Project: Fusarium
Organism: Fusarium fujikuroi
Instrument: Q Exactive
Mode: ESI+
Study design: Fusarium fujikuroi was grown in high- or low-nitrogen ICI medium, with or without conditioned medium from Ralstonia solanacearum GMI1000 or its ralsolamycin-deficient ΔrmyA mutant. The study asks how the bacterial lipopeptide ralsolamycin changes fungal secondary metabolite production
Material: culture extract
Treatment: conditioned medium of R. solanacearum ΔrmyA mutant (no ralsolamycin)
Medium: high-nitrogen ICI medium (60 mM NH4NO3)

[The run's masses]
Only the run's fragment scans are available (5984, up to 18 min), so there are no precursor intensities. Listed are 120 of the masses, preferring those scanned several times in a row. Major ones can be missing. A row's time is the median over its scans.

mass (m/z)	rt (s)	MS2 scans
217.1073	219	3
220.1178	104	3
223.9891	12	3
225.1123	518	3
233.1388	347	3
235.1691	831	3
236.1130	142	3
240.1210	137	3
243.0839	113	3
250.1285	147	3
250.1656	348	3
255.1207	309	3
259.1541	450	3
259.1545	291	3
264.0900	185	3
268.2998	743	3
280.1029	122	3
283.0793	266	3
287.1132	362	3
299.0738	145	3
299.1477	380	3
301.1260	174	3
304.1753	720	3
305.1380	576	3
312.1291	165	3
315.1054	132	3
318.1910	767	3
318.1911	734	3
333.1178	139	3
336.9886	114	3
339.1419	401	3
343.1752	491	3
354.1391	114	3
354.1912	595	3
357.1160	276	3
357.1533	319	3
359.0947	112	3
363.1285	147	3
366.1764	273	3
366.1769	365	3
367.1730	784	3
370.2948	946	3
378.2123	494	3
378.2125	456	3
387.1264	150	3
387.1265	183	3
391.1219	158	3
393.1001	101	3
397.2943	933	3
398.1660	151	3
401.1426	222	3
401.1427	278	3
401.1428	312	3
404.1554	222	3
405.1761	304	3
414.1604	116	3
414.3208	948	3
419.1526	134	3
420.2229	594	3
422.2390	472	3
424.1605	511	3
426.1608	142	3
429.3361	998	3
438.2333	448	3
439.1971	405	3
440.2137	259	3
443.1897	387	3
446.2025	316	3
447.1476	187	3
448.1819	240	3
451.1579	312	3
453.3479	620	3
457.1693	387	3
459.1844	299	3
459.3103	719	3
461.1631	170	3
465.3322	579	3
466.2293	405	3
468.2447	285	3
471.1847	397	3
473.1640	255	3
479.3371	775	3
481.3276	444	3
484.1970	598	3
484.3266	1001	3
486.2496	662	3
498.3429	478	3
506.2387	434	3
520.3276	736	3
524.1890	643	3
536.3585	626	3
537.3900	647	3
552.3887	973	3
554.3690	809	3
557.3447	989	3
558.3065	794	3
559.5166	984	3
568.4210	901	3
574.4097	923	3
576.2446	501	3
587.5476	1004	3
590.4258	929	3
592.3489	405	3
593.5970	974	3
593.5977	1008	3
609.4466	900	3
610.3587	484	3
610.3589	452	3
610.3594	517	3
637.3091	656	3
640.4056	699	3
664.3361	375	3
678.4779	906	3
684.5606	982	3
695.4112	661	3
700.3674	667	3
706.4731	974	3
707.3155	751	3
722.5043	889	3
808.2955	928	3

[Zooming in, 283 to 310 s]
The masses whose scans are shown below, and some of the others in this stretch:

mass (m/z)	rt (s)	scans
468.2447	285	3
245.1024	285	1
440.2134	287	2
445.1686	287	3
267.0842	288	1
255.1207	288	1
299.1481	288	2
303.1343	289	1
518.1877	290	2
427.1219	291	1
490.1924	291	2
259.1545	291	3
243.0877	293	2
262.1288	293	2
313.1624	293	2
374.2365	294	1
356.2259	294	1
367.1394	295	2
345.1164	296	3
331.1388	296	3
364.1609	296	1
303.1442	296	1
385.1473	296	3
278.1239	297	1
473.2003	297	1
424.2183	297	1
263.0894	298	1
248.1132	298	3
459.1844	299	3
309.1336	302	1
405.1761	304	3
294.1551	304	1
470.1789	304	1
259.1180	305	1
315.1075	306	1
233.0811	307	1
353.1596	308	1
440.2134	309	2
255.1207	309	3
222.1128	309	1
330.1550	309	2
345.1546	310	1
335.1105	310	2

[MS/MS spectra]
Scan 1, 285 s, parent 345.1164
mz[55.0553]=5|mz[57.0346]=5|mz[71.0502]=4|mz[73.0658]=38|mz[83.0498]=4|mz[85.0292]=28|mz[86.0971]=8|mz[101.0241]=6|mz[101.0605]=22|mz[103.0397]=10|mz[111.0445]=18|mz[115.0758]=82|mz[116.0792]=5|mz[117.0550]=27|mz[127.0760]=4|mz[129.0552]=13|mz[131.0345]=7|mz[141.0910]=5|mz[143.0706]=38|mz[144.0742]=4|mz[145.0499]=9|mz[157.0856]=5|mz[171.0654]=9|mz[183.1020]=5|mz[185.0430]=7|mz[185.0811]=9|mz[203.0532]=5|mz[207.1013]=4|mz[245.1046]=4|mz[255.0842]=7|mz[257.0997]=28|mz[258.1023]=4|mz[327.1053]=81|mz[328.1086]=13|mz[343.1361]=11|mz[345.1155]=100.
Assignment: Ion formula probably C13H22NaO9+.
Assigned peaks:
  345.1155: C13H22NaO9+ (precursor)
  327.1053: C13H20NaO8+ loss of H2O
  257.0997: C10H18NaO6+ loss of C3H4O3
  255.0842: C10H16NaO6+ loss of C3H6O3
  203.0532: C6H12NaO6+
  185.0811: C9H13O4+
  185.0430: C6H10NaO5+
  183.1020: C10H15O3+
  171.0654: C8H11O4+
  157.0856: C8H13O3+
  145.0499: C6H9O4+
  141.0910: C8H13O2+
  131.0345: C5H7O4+
  129.0552: C6H9O3+
  127.0760: C7H11O2+
  117.0550: C5H9O3+
  115.0758: C6H11O2+
  111.0445: C6H7O2+
  103.0397: C4H7O3+
  101.0605: C5H9O2+
  101.0241: C4H5O3+
  85.0292: C4H5O2+
  83.0498: C5H7O+
  73.0658: C4H9O+
  71.0502: C4H7O+
  57.0346: C3H5O+
  55.0553: C4H7+

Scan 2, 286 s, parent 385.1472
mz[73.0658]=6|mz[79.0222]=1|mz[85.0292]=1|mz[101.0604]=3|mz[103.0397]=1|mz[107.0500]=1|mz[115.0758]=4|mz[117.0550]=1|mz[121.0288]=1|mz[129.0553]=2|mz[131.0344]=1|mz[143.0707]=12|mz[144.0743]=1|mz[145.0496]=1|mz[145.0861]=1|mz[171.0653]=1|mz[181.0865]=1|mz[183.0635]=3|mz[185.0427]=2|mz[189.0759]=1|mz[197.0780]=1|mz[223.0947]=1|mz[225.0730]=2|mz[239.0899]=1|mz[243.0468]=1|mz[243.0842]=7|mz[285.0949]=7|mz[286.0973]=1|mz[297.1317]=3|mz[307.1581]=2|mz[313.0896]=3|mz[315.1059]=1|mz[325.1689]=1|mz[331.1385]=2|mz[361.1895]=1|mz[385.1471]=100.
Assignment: C16H26NaO9+; most likely C16H26O9 as [M+Na]+. No structure assigned. Another ion of the same compound would help confirm this.
Assigned peaks:
  385.1471: C16H26NaO9+ (precursor)
  315.1059: C12H20NaO8+ loss of C4H6O
  313.0896: C12H18NaO8+ loss of C4H8O
  297.1317: C13H22NaO6+ loss of C3H4O3
  285.0949: C11H18NaO7+
  243.0842: C9H16NaO6+
  239.0899: C10H16NaO5+
  225.0730: C9H14NaO5+
  223.0947: C10H16NaO4+
  197.0780: C8H14NaO4+
  189.0759: C8H13O5+
  185.0427: C6H10NaO5+
  183.0635: C7H12NaO4+
  181.0865: C10H13O3+
  171.0653: C8H11O4+
  145.0861: C7H13O3+
  145.0496: C6H9O4+
  131.0344: C5H7O4+
  129.0553: C6H9O3+
  121.0288: C7H5O2+
  117.0550: C5H9O3+
  115.0758: C6H11O2+
  107.0500: C7H7O+
  103.0397: C4H7O3+
  101.0604: C5H9O2+
  85.0292: C4H5O2+
  73.0658: C4H9O+

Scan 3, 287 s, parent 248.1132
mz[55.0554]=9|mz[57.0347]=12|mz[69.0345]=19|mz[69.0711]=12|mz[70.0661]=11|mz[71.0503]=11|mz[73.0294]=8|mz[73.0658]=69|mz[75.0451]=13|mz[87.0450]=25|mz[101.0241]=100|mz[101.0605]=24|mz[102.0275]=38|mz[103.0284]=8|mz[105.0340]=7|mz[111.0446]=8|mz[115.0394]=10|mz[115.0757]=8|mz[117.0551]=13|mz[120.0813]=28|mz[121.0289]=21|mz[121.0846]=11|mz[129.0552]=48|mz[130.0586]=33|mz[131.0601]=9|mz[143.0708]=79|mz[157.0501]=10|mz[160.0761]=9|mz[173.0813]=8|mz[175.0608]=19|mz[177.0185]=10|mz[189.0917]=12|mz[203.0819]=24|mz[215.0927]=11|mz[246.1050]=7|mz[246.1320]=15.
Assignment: Precursor loses C3H9NO2 to 157.0501. Candidate ion formulas, none certain: C10H18NO6+, score 0.50. Top candidate: [M+H]+ of C10H17NO6. Under C10H18NO6+: peaks explained: 175.0608 C7H11O5+, 173.0813 C8H13O4+, 157.0501 C7H9O4+, 129.0552 C6H9O3+, 121.0289 C7H5O2+, 120.0813 C8H10N+, 117.0551 C5H9O3+, 115.0757 C6H11O2+, 115.0394 C5H7O3+, 111.0446 C6H7O2+, 105.0340 C7H5O+, 101.0605 C5H9O2+, 101.0241 C4H5O3+, 87.0450 C4H7O2+, 75.0451 C3H7O2+, 73.0658 C4H9O+, 73.0294 C3H5O2+, 71.0503 C4H7O+, 70.0661 C4H8N+, 69.0711 C5H9+, 69.0345 C4H5O+, 57.0347 C3H5O+, 55.0554 C4H7+. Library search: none.

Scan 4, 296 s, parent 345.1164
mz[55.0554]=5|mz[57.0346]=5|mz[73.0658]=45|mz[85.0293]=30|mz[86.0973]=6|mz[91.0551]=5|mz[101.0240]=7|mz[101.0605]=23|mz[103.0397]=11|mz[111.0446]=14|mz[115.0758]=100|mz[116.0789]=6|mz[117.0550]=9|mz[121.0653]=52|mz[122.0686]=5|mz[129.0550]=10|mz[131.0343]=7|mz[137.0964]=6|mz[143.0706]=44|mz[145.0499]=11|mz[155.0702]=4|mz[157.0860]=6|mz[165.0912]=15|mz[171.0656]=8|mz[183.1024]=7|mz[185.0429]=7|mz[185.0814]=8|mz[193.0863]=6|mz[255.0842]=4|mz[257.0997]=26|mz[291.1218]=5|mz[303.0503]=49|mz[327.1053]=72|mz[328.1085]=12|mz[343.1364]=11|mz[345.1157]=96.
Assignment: Ion formula probably C13H22NaO9+. Another ion of the same compound would help confirm this.
Assigned peaks:
  345.1157: C13H22NaO9+ (precursor)
  327.1053: C13H20NaO8+ loss of H2O
  257.0997: C10H18NaO6+ loss of C3H4O3
  255.0842: C10H16NaO6+ loss of C3H6O3
  193.0863: C11H13O3+
  185.0814: C9H13O4+
  185.0429: C6H10NaO5+
  183.1024: C10H15O3+
  171.0656: C8H11O4+
  165.0912: C10H13O2+
  157.0860: C8H13O3+
  155.0702: C8H11O3+
  145.0499: C6H9O4+
  137.0964: C9H13O+
  131.0343: C5H7O4+
  129.0550: C6H9O3+
  121.0653: C8H9O+
  117.0550: C5H9O3+
  115.0758: C6H11O2+
  111.0446: C6H7O2+
  103.0397: C4H7O3+
  101.0605: C5H9O2+
  101.0240: C4H5O3+
  91.0551: C7H7+
  85.0293: C4H5O2+
  73.0658: C4H9O+
  57.0346: C3H5O+
  55.0554: C4H7+

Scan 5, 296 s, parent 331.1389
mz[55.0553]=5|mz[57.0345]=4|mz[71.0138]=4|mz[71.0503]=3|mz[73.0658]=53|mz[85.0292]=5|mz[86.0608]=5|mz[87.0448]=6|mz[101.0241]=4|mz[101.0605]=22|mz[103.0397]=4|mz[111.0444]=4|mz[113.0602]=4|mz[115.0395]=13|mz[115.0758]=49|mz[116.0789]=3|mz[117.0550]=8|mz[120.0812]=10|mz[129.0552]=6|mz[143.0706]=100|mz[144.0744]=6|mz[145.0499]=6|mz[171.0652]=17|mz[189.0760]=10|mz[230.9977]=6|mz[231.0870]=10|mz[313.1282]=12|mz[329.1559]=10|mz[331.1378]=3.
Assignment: Ion formula probably C15H23O8+. This scan alone may not settle the call.
Assigned peaks:
  331.1378: C15H23O8+ (precursor)
  313.1282: C15H21O7+ loss of H2O
  231.0870: C10H15O6+
  189.0760: C8H13O5+
  171.0652: C8H11O4+
  145.0499: C6H9O4+
  129.0552: C6H9O3+
  117.0550: C5H9O3+
  115.0758: C6H11O2+
  115.0395: C5H7O3+
  113.0602: C6H9O2+
  101.0605: C5H9O2+
  87.0448: C4H7O2+
  85.0292: C4H5O2+
  73.0658: C4H9O+
  71.0138: C3H3O2+
  55.0553: C4H7+

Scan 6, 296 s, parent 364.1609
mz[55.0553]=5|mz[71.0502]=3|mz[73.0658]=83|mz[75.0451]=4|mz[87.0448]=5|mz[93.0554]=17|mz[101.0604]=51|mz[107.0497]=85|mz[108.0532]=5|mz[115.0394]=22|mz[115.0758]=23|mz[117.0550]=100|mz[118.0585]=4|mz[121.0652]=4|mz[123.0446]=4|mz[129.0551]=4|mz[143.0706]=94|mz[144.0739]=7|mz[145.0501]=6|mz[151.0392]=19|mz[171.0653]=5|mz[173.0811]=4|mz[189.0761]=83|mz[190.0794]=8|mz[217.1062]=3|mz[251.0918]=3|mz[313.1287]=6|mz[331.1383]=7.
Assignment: Candidate ion formulas, none certain: C15H26NO9+, score 0.74. Top candidate: [M+NH4]+ of C15H22O9. Under C15H26NO9+: fragment formulas: 189.0761 C8H13O5+, 173.0811 C8H13O4+, 171.0653 C8H11O4+, 151.0392 C8H7O3+, 145.0501 C6H9O4+, 129.0551 C6H9O3+, 123.0446 C7H7O2+, 117.0550 C5H9O3+, 115.0758 C6H11O2+, 115.0394 C5H7O3+, 107.0497 C7H7O+, 101.0604 C5H9O2+, 93.0554 C3H9O3+, 87.0448 C4H7O2+, 75.0451 C3H7O2+, 73.0658 C4H9O+, 55.0553 C4H7+. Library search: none.

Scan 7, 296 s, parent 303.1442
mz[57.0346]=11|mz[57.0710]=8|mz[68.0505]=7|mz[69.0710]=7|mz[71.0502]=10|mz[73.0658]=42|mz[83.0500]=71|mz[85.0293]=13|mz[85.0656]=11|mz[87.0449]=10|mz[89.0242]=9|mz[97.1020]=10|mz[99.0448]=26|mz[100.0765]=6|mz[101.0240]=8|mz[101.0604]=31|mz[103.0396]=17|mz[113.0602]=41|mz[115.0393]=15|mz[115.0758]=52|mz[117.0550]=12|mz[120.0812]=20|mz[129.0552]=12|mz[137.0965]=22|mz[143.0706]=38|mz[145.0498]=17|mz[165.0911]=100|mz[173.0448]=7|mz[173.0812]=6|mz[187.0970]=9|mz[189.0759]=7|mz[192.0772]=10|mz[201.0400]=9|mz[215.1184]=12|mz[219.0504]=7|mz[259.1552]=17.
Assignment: Precursor loses CO2 to 259.1552. Candidate ion formulas, none certain: C14H23O7+, score 0.74. Top candidate: [M+H]+ of C14H22O7. Under C14H23O7+: fragment formulas: 259.1552 C13H23O5+, 219.0504 C8H11O7+, 201.0400 C8H9O6+, 189.0759 C8H13O5+, 187.0970 C9H15O4+, 173.0812 C8H13O4+, 173.0448 C7H9O5+, 165.0911 C10H13O2+, 145.0498 C6H9O4+, 137.0965 C9H13O+, 129.0552 C6H9O3+, 117.0550 C5H9O3+, 115.0758 C6H11O2+, 115.0393 C5H7O3+, 113.0602 C6H9O2+, 103.0396 C4H7O3+, 101.0604 C5H9O2+, 101.0240 C4H5O3+, 99.0448 C5H7O2+, 97.1020 C7H13+, 89.0242 C3H5O3+, 87.0449 C4H7O2+, 85.0656 C5H9O+, 85.0293 C4H5O2+, 83.0500 C5H7O+, 73.0658 C4H9O+, 71.0502 C4H7O+, 69.0710 C5H9+, 57.0710 C4H9+, 57.0346 C3H5O+. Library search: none.

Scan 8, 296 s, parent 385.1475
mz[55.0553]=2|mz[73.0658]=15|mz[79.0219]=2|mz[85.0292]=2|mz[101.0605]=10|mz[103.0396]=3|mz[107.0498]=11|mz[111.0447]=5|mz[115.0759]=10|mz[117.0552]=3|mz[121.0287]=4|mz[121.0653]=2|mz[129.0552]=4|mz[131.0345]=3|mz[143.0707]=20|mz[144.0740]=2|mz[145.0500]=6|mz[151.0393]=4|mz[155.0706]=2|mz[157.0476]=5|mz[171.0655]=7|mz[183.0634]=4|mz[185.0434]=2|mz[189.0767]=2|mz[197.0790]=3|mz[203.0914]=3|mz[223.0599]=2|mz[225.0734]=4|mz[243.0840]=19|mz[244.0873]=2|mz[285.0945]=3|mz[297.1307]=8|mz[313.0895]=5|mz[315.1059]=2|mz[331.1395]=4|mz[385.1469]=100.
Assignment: C16H26NaO9+; most likely C16H26O9 as [M+Na]+. No structure assigned. Another ion of the same compound would help confirm this.
Assigned peaks:
  385.1469: C16H26NaO9+ (precursor)
  315.1059: C12H20NaO8+ loss of C4H6O
  313.0895: C12H18NaO8+ loss of C4H8O
  297.1307: C13H22NaO6+ loss of C3H4O3
  285.0945: C11H18NaO7+
  243.0840: C9H16NaO6+
  225.0734: C9H14NaO5+
  223.0599: C9H12NaO5+
  203.0914: C9H15O5+
  197.0790: C8H14NaO4+
  189.0767: C8H13O5+
  185.0434: C6H10NaO5+
  183.0634: C7H12NaO4+
  171.0655: C8H11O4+
  157.0476: C5H10NaO4+
  155.0706: C8H11O3+
  151.0393: C8H7O3+
  145.0500: C6H9O4+
  131.0345: C5H7O4+
  129.0552: C6H9O3+
  121.0653: C8H9O+
  121.0287: C7H5O2+
  117.0552: C5H9O3+
  115.0759: C6H11O2+
  111.0447: C6H7O2+
  107.0498: C7H7O+
  103.0396: C4H7O3+
  101.0605: C5H9O2+
  85.0292: C4H5O2+
  73.0658: C4H9O+
  55.0553: C4H7+

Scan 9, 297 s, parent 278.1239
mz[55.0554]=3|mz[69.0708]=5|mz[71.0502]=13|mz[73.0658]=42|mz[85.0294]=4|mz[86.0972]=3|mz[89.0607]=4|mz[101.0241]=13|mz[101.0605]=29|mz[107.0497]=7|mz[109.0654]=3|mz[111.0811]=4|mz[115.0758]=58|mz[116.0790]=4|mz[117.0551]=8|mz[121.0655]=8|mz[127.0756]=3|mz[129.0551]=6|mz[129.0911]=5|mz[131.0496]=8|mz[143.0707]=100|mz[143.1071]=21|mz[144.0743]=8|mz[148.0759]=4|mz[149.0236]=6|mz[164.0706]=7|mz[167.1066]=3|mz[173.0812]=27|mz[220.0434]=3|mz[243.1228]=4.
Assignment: Candidate ion formulas, none certain: C11H20NO7+, score 0.68. Top candidate: [M+H]+ of C11H19NO7. Under C11H20NO7+: assigned product ions: 173.0812 C8H13O4+, 164.0706 C9H10NO2+, 149.0236 C8H5O3+, 143.1071 C8H15O2+, 131.0496 C9H7O+, 129.0911 C7H13O2+, 129.0551 C6H9O3+, 121.0655 C8H9O+, 117.0551 C5H9O3+, 115.0758 C6H11O2+, 107.0497 C7H7O+, 101.0605 C5H9O2+, 101.0241 C4H5O3+, 73.0658 C4H9O+, 71.0502 C4H7O+, 69.0708 C5H9+. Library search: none.

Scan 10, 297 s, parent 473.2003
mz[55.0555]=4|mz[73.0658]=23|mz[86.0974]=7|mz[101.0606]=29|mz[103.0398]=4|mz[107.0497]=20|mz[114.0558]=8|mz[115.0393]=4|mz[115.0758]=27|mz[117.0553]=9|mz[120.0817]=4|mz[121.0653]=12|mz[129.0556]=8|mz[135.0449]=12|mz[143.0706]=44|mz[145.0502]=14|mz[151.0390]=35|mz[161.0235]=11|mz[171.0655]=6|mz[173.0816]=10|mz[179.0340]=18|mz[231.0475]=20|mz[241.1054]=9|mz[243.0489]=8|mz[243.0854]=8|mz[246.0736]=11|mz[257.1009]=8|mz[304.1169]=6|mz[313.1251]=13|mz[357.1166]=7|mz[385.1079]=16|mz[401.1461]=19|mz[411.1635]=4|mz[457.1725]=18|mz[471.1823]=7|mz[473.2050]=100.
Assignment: By mass alone: 129.0556 C6H9O3+, 120.0817 C8H10N+, 117.0553 C5H9O3+, 115.0393 C5H7O3+, 114.0558 C5H8NO2+, 103.0398 C4H7O3+, 101.0606 C5H9O2+, 86.0974 C5H12N+, 73.0658 C4H9O+. Formula: undetermined. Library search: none.

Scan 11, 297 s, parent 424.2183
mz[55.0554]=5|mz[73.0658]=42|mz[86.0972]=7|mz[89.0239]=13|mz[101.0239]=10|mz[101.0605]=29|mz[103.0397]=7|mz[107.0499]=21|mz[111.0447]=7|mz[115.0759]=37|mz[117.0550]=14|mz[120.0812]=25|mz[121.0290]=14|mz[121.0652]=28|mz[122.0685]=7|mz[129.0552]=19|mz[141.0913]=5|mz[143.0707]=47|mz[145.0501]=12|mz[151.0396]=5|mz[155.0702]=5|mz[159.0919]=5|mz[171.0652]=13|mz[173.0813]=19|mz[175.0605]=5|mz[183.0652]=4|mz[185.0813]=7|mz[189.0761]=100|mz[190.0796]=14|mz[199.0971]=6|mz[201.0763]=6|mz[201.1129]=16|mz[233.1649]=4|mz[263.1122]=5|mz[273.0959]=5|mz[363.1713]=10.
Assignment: By mass alone: 120.0812 C8H10N+, 117.0550 C5H9O3+, 107.0499 C7H7O+, 103.0397 C4H7O3+, 101.0605 C5H9O2+, 101.0239 C4H5O3+, 89.0239 C3H5O3+, 86.0972 C5H12N+, 73.0658 C4H9O+. Formula: undetermined. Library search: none.

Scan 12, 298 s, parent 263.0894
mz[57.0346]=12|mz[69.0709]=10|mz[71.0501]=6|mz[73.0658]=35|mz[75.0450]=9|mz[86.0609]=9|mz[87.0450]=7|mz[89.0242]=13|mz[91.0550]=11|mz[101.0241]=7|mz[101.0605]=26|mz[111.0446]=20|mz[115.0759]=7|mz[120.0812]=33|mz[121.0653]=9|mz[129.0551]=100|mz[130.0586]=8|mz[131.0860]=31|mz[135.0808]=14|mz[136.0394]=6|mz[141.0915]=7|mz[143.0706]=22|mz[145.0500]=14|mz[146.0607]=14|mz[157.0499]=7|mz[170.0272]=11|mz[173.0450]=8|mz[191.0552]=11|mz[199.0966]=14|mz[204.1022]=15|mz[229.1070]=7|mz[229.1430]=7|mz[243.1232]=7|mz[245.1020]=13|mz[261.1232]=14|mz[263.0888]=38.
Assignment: By mass alone: 131.0860 C10H11+, 120.0812 C8H10N+, 101.0605 C5H9O2+, 101.0241 C4H5O3+, 91.0550 C7H7+, 89.0242 C3H5O3+, 87.0450 C4H7O2+, 86.0609 C4H8NO+, 75.0450 C3H7O2+, 73.0658 C4H9O+, 71.0501 C4H7O+, 69.0709 C5H9+, 57.0346 C3H5O+. Formula: undetermined. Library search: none.

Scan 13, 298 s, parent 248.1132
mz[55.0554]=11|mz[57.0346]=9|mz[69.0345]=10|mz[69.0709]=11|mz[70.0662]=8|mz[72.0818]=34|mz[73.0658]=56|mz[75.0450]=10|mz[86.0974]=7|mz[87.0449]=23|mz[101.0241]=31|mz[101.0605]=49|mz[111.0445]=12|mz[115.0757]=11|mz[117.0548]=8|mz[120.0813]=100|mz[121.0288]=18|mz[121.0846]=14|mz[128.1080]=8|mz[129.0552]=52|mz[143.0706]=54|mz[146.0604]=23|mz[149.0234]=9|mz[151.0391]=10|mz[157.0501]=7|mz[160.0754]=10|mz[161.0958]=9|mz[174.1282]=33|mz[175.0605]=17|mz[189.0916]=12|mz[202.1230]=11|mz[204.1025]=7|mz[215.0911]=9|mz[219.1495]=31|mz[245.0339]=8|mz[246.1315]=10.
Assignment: Ion formula probably C10H18NO6+. This scan alone may not settle the call.
Assigned peaks:
  175.0605: C7H11O5+ loss of C3H7NO
  157.0501: C7H9O4+ loss of C3H9NO2
  151.0391: C8H7O3+
  149.0234: C8H5O3+
  146.0604: C9H8NO+
  129.0552: C6H9O3+
  128.1080: C7H14NO+
  121.0288: C7H5O2+
  120.0813: C8H10N+
  117.0548: C5H9O3+
  115.0757: C6H11O2+
  111.0445: C6H7O2+
  101.0605: C5H9O2+
  101.0241: C4H5O3+
  87.0449: C4H7O2+
  86.0974: C5H12N+
  75.0450: C3H7O2+
  73.0658: C4H9O+
  72.0818: C4H10N+
  70.0662: C4H8N+
  69.0709: C5H9+
  69.0345: C4H5O+
  57.0346: C3H5O+
  55.0554: C4H7+

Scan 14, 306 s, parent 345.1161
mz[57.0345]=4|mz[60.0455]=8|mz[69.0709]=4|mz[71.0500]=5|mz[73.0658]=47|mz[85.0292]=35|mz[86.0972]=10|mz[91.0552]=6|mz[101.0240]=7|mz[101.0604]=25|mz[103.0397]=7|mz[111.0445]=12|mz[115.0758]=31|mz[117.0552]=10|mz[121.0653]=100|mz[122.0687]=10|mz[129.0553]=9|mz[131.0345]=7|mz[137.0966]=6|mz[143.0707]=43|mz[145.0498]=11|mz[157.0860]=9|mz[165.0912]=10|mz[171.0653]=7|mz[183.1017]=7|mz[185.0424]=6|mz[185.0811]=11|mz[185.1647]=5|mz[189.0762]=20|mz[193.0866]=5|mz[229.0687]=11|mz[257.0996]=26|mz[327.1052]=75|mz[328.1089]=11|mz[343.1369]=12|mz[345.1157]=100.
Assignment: By mass alone: 117.0552 C5H9O3+, 103.0397 C4H7O3+, 101.0604 C5H9O2+, 101.0240 C4H5O3+, 91.0552 C7H7+, 86.0972 C5H12N+, 85.0292 C4H5O2+, 73.0658 C4H9O+, 60.0455 C2H6NO+. Formula: undetermined. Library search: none.

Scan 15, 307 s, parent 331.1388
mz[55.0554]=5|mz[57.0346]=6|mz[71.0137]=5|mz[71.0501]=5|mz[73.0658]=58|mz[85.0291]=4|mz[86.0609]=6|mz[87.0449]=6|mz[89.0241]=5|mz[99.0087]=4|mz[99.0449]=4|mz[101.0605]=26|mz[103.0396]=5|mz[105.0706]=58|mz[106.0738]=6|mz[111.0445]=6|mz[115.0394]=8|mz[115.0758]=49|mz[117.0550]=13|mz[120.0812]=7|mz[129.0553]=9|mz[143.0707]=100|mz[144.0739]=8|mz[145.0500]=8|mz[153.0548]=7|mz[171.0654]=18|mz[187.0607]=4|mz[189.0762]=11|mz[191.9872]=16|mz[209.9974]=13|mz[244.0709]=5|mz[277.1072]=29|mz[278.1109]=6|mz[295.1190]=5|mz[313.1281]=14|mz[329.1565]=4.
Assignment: Ion formula probably C15H23O8+. This scan alone may not settle the call.
Assigned peaks:
  313.1281: C15H21O7+ loss of H2O
  295.1190: C15H19O6+ loss of 2 H2O
  277.1072: C15H17O5+ loss of 3 H2O
  189.0762: C8H13O5+
  171.0654: C8H11O4+
  153.0548: C8H9O3+
  145.0500: C6H9O4+
  129.0553: C6H9O3+
  117.0550: C5H9O3+
  115.0758: C6H11O2+
  115.0394: C5H7O3+
  111.0445: C6H7O2+
  105.0706: C8H9+
  103.0396: C4H7O3+
  101.0605: C5H9O2+
  99.0449: C5H7O2+
  99.0087: C4H3O3+
  89.0241: C3H5O3+
  87.0449: C4H7O2+
  73.0658: C4H9O+
  71.0501: C4H7O+
  71.0137: C3H3O2+
  57.0346: C3H5O+
  55.0554: C4H7+

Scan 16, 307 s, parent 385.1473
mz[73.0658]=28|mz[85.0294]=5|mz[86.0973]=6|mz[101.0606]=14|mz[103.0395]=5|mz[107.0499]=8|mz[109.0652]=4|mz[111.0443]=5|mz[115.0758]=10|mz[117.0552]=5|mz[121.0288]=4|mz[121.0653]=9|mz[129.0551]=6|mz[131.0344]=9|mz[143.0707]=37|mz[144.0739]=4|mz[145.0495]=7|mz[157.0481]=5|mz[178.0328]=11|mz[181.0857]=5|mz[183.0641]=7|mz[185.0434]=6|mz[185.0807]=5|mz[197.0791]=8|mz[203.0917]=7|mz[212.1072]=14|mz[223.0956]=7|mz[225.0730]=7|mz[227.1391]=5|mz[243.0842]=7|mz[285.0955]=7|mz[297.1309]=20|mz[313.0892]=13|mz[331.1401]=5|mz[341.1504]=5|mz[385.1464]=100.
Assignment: Precursor loses C6H10O5 to 223.0956. By mass alone: 117.0552 C5H9O3+, 107.0499 C7H7O+, 103.0395 C4H7O3+, 101.0606 C5H9O2+, 86.0973 C5H12N+, 85.0294 C4H5O2+, 73.0658 C4H9O+. Formula: undetermined. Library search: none.

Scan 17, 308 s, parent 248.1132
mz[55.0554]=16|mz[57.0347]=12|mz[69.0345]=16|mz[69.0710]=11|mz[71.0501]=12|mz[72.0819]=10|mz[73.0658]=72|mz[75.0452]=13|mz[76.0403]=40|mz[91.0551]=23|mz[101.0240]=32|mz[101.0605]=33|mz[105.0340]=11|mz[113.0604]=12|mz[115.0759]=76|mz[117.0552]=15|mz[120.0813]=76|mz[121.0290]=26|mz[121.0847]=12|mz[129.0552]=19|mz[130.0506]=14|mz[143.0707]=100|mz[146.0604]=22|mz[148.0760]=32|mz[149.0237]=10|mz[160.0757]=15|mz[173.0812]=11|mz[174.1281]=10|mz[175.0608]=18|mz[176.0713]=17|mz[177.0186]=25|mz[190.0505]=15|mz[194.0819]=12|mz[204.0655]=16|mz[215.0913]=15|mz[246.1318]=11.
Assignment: Ion formula probably C10H18NO6+.
Assigned peaks:
  194.0819: C10H12NO3+ loss of 3 H2O
  176.0713: C10H10NO2+
  175.0608: C7H11O5+ loss of C3H7NO
  173.0812: C8H13O4+ loss of C2H5NO2
  149.0237: C8H5O3+
  148.0760: C9H10NO+
  146.0604: C9H8NO+
  130.0506: C5H8NO3+
  129.0552: C6H9O3+
  121.0290: C7H5O2+
  120.0813: C8H10N+
  117.0552: C5H9O3+
  115.0759: C6H11O2+
  113.0604: C6H9O2+
  105.0340: C7H5O+
  101.0605: C5H9O2+
  101.0240: C4H5O3+
  91.0551: C7H7+
  76.0403: C2H6NO2+
  75.0452: C3H7O2+
  73.0658: C4H9O+
  72.0819: C4H10N+
  71.0501: C4H7O+
  69.0710: C5H9+
  69.0345: C4H5O+
  57.0347: C3H5O+
  55.0554: C4H7+

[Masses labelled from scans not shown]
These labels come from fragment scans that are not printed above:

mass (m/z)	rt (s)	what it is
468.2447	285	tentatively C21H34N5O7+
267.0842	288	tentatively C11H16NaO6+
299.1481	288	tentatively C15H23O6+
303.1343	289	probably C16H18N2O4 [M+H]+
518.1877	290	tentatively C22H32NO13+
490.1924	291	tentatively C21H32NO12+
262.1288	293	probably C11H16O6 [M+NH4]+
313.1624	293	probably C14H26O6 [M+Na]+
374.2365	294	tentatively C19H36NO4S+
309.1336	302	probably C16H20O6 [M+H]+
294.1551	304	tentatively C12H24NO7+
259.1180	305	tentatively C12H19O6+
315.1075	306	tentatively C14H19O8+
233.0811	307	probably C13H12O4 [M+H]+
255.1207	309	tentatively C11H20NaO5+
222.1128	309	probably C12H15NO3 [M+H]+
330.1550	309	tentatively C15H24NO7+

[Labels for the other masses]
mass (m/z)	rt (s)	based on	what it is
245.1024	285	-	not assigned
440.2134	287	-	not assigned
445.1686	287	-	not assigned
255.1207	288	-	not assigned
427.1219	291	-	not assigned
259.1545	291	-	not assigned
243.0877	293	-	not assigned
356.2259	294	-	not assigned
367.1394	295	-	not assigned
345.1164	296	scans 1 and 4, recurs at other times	tentatively C13H22NaO9+ (perhaps background, or a peak's tail)
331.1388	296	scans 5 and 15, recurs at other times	tentatively C15H23O8+ (perhaps background, or a peak's tail)
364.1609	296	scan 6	not assigned
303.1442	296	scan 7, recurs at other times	not assigned (perhaps background, or a peak's tail)
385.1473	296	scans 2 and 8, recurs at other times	probably C16H26O9 [M+Na]+ (perhaps background, or a peak's tail)
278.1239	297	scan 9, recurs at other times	not assigned (perhaps background, or a peak's tail)
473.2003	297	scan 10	not assigned
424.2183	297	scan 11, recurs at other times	not assigned (perhaps background, or a peak's tail)
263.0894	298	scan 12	not assigned
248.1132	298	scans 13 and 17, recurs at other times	tentatively C10H18NO6+ (perhaps background, or a peak's tail)
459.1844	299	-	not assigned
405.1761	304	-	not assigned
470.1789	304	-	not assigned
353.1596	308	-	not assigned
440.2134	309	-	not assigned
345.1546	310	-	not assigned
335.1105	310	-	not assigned